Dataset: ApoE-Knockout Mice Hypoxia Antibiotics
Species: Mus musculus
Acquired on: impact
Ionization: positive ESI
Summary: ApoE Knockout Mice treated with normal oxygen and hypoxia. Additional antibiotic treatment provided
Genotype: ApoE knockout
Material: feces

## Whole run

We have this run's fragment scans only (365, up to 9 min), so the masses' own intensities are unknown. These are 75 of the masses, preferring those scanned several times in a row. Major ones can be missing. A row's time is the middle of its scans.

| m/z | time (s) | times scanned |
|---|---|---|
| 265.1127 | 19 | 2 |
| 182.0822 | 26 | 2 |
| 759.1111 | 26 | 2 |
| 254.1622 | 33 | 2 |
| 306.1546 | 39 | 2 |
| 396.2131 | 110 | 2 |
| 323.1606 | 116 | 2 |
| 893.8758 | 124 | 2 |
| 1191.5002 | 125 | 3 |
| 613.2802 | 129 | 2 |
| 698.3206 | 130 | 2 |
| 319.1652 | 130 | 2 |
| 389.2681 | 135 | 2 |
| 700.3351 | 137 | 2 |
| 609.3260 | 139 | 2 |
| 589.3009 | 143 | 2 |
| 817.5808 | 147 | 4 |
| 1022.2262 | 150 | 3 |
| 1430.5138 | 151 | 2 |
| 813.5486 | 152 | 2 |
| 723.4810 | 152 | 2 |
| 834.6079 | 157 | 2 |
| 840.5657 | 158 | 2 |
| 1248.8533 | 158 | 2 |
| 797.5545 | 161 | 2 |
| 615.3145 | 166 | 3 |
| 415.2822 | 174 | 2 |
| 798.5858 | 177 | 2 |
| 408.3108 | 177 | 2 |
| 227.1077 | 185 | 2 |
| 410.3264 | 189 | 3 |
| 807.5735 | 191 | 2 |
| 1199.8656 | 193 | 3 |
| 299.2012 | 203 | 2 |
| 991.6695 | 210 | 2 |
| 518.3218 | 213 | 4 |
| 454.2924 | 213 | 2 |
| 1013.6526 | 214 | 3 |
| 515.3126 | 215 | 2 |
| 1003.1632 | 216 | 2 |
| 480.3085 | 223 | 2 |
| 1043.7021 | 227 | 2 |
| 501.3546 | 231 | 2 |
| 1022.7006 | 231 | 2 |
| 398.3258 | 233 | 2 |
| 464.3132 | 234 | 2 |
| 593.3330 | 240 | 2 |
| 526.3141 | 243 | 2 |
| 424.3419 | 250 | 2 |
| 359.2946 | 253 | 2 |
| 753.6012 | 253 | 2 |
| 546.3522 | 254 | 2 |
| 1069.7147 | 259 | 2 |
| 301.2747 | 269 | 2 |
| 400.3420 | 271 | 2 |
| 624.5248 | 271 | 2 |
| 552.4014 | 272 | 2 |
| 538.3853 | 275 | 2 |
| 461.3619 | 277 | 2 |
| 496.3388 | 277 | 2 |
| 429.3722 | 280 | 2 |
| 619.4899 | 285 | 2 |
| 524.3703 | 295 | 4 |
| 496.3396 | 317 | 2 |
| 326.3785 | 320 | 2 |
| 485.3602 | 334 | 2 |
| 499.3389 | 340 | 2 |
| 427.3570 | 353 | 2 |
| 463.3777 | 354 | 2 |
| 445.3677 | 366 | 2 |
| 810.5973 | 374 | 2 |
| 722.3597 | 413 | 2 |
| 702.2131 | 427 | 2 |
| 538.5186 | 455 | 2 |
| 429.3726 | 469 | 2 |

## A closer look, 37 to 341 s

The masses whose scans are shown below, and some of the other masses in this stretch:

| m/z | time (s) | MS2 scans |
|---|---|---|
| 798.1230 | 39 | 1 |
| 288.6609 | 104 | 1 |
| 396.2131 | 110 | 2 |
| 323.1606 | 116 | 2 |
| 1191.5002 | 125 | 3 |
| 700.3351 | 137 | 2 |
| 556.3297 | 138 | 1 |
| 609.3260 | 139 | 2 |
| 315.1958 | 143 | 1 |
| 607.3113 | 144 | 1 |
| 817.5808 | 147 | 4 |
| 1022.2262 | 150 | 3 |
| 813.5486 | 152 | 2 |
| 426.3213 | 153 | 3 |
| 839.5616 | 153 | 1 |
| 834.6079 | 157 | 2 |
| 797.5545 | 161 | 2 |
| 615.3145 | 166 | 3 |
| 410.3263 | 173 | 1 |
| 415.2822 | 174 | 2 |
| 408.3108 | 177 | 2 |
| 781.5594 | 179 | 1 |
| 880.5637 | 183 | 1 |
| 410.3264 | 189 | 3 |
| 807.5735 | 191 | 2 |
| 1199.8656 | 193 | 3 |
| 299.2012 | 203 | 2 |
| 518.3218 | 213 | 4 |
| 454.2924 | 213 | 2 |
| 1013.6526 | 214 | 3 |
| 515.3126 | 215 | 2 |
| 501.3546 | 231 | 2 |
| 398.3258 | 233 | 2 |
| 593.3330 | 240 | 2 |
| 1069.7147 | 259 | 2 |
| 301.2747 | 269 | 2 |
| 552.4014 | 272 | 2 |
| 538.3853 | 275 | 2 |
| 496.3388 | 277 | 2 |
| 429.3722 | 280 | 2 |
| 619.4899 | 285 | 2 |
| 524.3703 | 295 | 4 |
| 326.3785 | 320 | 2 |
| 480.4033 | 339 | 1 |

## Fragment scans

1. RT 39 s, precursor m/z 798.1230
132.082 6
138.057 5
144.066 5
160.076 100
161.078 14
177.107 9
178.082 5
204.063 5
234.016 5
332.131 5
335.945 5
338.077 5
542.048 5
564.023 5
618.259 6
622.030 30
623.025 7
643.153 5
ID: Small ions: 144.066 C6H10NO3+, 132.082 C9H10N+. Formula: undetermined. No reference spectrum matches.

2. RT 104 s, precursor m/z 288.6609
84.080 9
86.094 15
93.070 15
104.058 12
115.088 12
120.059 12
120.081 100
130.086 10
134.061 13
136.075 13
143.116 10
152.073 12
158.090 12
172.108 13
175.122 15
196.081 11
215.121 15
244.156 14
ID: Small ions: 84.080 C5H10N+. Formula: undetermined. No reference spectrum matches.

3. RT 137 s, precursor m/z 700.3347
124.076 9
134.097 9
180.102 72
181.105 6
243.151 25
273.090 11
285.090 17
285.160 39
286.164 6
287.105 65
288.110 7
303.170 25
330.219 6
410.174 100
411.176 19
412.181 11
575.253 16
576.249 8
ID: C35H50N5O8S+; most likely C35H49N5O8S as [M+H]+. No structure assigned. Class: Tetrapyrroles and derivatives.
Annotated peaks:
124.076 C7H10NO+
134.097 C9H12N+
180.102 C10H14NO2+
243.151 C15H19N2O+
303.170 C17H23N2O3+
575.253 C28H39N4O7S+ (C7H11NO lost)
Structure candidates for C35H49N5O8S [M+H]+, most likely first:
CCC1=C(C)C(Cc2[nH]c(Cc3[nH]c(CC4NC(=O)C(C)=C4CC)c(C)c3CCC(=O)O)c(CCC(=O)NCCS(=O)(=O)O)c2C)NC1=O (in silico), p=0.06
CCC1=C(C)C(Cc2[nH]c(Cc3[nH]c(CC4NC(=O)C(C)=C4CC)c(C)c3CCC(=O)NCCS(=O)(=O)O)c(CCC(=O)O)c2C)NC1=O (in silico), p=0.05
something else, p=0.89

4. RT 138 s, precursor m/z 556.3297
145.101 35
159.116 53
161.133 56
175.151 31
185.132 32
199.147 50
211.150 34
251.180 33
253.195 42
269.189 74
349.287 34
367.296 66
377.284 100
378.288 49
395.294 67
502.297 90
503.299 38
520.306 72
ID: Level 3: related to the [M+H]+ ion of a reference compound, CC(C=CC(=O)NCCS(=O)(=O)O)C1CCC2C3C(O)C(O)C4CC(O)CCC4(C)C3CCC12C, with +C3H6 (+42.0470 Da). That gives C29H49NO7S ([M+H]+). The link is tentative.
Annotated peaks:
145.101 C11H13+
159.116 C12H15+
161.133 C12H17+
175.151 C10H23S+
185.132 C14H17+
199.147 C15H19+
211.150 C16H19+
251.180 C19H23+
253.195 C19H25+
269.189 C19H25O+
349.287 C26H37+
377.284 C27H37O+
395.294 C27H39O2+
502.297 C29H44NO4S+ (3 H2O lost)
520.306 C29H46NO5S+ (2 H2O lost)

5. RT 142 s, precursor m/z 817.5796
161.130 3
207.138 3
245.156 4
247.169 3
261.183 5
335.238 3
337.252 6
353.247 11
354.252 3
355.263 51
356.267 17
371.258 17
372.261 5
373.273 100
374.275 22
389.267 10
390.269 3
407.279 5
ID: Best ion formula, uncertain: C48H81O10+.
Annotated peaks:
261.183 C17H25O2+
337.252 C24H33O+
353.247 C24H33O2+
355.263 C24H35O2+
371.258 C24H35O3+
373.273 C24H37O3+
389.267 C24H37O4+
407.279 C24H39O5+
Structure candidates for C24H40O5 [2M+H]+, most likely first:
Muricholic acid, CC(CCC(=O)O)C1CCC2C3C(O)C(O)C4CC(O)CCC4(C)C3CCC12C, p=0.21
something else, p=0.79

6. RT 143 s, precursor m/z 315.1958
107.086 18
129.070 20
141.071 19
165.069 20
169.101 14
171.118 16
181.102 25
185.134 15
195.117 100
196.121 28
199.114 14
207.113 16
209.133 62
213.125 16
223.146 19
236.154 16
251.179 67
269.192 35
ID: Ion formula C20H27O3+; adduct and structure open.
Annotated peaks:
107.086 C8H11+
129.070 C10H9+ (C10H18O3 lost)
141.071 C11H9+ (C9H18O3 lost)
165.069 C13H9+
169.101 C13H13+ (C7H14O3 lost)
171.118 C13H15+ (C7H12O3 lost)
181.102 C14H13+ (C6H14O3 lost)
185.134 C14H17+ (C6H10O3 lost)
195.117 C15H15+ (C5H12O3 lost)
199.114 C14H15O+ (C6H12O2 lost)
209.133 C16H17+ (C4H10O3 lost)
251.179 C19H23+ (CH2O2 + H2O lost)
269.192 C19H25O+ (CH2O2 lost)
Structure candidates for C20H28O4 [M+H-H2O]+, most likely first:
CC(C)(O)c1ccc2c(c1)C(O)CC1C(C)(C(=O)O)CCCC21C, p=0.10
something else, p=0.90

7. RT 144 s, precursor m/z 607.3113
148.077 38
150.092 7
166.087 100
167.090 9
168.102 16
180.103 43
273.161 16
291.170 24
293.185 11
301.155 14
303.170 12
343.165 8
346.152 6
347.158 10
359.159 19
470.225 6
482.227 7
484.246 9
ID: C33H43N4O7+; most likely C33H42N4O7 as [M+H]+. No structure assigned.
Annotated peaks:
148.077 C9H10NO+
150.092 C9H12NO+
166.087 C9H12NO2+
168.102 C9H14NO2+
180.103 C10H14NO2+
273.161 C16H21N2O2+
291.170 C16H23N2O3+
301.155 C17H21N2O3+
303.170 C17H23N2O3+
343.165 C19H23N2O4+
347.158 C13H23N4O7+
482.227 C26H32N3O6+ (C7H11NO lost)

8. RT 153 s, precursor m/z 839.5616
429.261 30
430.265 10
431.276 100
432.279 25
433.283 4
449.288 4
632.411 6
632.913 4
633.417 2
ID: Ion formula C48H80NaO10+; adduct and structure open. Class: Steroids and steroid derivatives.

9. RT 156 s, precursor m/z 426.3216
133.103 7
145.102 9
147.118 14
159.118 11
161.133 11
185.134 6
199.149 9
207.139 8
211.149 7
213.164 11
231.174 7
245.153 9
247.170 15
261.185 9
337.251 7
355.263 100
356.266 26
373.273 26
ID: C24H40O5, [M+NH4]+: cholic acid or an isomer (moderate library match). CC(CCC(=O)O)C1CCC2C3C(O)CC4CC(O)CCC4(C)C3CC(O)C12C.
Annotated peaks:
133.103 C10H13+
145.102 C11H13+
147.118 C11H15+
159.118 C12H15+
161.133 C12H17+
185.134 C14H17+
199.149 C15H19+
207.139 C13H19O2+
211.149 C16H19+
213.164 C16H21+
337.251 C24H33O+
355.263 C24H35O2+
373.273 C24H37O3+ (2 H2O + NH3 lost)

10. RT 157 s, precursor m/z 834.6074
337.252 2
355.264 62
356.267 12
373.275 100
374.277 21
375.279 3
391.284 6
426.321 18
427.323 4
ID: Elutes with scan 9, and the two masses fit one molecule, C24H40O5, as [M+NH4]+ there and [2M+NH4]+ here. So this ion is probably C48H84NO10+.
Annotated peaks:
355.264 C24H35O2+
373.275 C24H37O3+
391.284 C24H39O4+
426.321 C24H44NO5+

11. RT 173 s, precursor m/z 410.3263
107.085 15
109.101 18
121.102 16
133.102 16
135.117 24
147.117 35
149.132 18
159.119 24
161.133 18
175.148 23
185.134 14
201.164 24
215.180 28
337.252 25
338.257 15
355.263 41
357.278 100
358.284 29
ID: Formula C24H40O4, ion [M+NH4]+. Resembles Deoxycholic acid (CC(CCC(=O)O)C1CCC2C3CCC4CC(O)CCC4(C)C3CC(O)C12C) but not peak for peak; possibly an isomer. Alternative with the same formula: ChenoDeoxyCholic acid (CC(CCC(=O)O)C1CCC2C3C(O)CC4CC(O)CCC4(C)C3CCC12C).
Annotated peaks:
107.085 C8H11+
109.101 C8H13+
121.102 C9H13+
133.102 C10H13+
135.117 C10H15+
147.117 C11H15+
149.132 C11H17+
161.133 C12H17+
175.148 C13H19+
201.164 C15H21+
215.180 C16H23+
357.278 C24H37O2+ (2 H2O + NH3 lost)

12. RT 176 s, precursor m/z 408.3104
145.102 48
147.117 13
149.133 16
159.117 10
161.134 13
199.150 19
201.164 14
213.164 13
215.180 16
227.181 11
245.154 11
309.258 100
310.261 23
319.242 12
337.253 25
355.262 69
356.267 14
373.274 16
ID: [M+NH4]+ of C24H38O4. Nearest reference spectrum 12-Ketolithocholic acid, CC(CCC(=O)O)C1CCC2C3CCC4CC(O)CCC4(C)C3CC(=O)C12C; the fit is partial, so an isomer is as likely.
Annotated peaks:
145.102 C11H13+
147.117 C11H15+
149.133 C11H17+
159.117 C12H15+
161.134 C12H17+
199.150 C15H19+
201.164 C15H21+
213.164 C16H21+
215.180 C16H23+ (C8H19NO4 lost)
309.258 C23H33+
337.253 C24H33O+
355.262 C24H35O2+ (2 H2O + NH3 lost)
373.274 C24H37O3+ (H2O + NH3 lost)

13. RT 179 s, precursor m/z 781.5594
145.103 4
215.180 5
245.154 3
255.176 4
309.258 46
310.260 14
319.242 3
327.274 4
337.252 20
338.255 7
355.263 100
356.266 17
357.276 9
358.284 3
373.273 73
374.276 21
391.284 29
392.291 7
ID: Comes out with scan 12, and the two masses fit one molecule, C24H38O4, as [M+NH4]+ there and [2M+H]+ here. That would make the ion C48H77O8+.
Annotated peaks:
145.103 C11H13+
215.180 C16H23+
255.176 C18H23O+
309.258 C23H33+
337.252 C24H33O+
355.263 C24H35O2+
373.273 C24H37O3+
391.284 C24H39O4+

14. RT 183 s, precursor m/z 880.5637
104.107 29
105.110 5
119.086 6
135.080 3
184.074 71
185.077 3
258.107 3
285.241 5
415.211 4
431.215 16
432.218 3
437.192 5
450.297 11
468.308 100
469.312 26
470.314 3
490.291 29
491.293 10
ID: Small ions: 119.086 C9H11+, 104.107 C5H14NO+. Commonly read as 104.107 (choline), though other structures fit. Formula: undetermined. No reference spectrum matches.

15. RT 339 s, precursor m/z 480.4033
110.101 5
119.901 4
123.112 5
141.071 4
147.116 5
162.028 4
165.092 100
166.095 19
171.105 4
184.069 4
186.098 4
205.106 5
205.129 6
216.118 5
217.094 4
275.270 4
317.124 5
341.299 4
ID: Best ion formula, uncertain: C29H54NO4+. This scan alone may not settle the call.
Annotated peaks:
141.071 C11H9+
165.092 C10H13O2+

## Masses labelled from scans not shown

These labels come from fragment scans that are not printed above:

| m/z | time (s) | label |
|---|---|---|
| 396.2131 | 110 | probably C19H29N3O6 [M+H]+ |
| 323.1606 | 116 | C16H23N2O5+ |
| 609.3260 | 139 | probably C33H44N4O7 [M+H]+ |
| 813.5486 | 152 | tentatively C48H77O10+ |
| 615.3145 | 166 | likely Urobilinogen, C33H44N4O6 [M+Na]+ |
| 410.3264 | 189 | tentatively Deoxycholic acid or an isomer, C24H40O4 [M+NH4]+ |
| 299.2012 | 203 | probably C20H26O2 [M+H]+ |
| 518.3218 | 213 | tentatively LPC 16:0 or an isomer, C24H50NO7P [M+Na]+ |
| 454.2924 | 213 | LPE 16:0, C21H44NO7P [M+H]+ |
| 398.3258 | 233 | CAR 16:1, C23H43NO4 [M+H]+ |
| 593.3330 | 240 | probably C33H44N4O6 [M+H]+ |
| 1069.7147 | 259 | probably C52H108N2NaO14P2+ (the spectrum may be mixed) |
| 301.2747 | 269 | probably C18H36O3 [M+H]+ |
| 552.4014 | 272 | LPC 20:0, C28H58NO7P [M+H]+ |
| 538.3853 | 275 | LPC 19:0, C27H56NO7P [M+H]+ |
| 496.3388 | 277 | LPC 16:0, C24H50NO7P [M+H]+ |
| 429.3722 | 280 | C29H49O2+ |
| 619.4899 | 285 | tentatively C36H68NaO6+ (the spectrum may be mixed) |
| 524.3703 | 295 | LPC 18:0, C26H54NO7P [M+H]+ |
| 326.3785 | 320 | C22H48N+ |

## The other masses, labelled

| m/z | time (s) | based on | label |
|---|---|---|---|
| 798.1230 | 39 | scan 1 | not assigned |
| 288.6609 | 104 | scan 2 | not assigned |
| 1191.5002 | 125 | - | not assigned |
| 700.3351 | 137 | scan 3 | probably C35H49N5O8S [M+H]+ |
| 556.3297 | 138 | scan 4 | probably C29H49NO7S [M+H]+ |
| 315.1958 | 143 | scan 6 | C20H27O3+ |
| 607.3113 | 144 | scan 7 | probably C33H42N4O7 [M+H]+ |
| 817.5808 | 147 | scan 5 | tentatively C48H81O10+ |
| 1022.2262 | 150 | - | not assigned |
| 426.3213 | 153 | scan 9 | tentatively cholic acid or an isomer, C24H40O5 [M+NH4]+ |
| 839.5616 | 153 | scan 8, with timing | probably [2M+Na]+ of the molecule that gives 426.3213 (tentatively cholic acid or an isomer) |
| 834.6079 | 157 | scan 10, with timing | probably [2M+NH4]+ of the molecule that gives 426.3213 (tentatively cholic acid or an isomer) |
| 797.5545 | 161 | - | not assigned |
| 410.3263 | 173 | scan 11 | tentatively Deoxycholic acid or an isomer, C24H40O4 [M+NH4]+ |
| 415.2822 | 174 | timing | probably [M+Na]+ of the molecule that gives 410.3263 (tentatively Deoxycholic acid or an isomer) |
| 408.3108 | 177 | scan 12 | tentatively 12-Ketolithocholic acid or an isomer, C24H38O4 [M+NH4]+ |
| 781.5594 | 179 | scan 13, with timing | probably [2M+H]+ of the molecule that gives 408.3108 (tentatively 12-Ketolithocholic acid or an isomer) |
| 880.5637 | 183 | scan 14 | not assigned |
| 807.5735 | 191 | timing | probably [2M+Na]+ of the molecule that gives 410.3264 (tentatively Deoxycholic acid or an isomer) |
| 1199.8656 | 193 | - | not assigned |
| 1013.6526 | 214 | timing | probably [2M+Na]+ of the molecule that gives 518.3218 (tentatively LPC 16:0 or an isomer) |
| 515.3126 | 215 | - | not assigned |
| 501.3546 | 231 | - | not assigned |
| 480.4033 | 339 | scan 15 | tentatively C29H54NO4+ |

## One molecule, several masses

- At 153 s, 3 masses probably come from one molecule, tentatively cholic acid or an isomer (C24H40O5): 426.3213 [M+NH4]+, 839.5616 [2M+Na]+ and 834.6079 [2M+NH4]+.
- At 173 s, 2 masses probably come from one molecule, tentatively Deoxycholic acid or an isomer (C24H40O4): 410.3263 [M+NH4]+ and 415.2822 [M+Na]+.
- At 177 s, 2 masses probably come from one molecule, tentatively 12-Ketolithocholic acid or an isomer (C24H38O4): 408.3108 [M+NH4]+ and 781.5594 [2M+H]+.
- At 189 s, 2 masses probably come from one molecule, tentatively Deoxycholic acid or an isomer (C24H40O4): 410.3264 [M+NH4]+ and 807.5735 [2M+Na]+.
- At 213 s, 2 masses probably come from one molecule, tentatively LPC 16:0 or an isomer (C24H50NO7P): 518.3218 [M+Na]+ and 1013.6526 [2M+Na]+.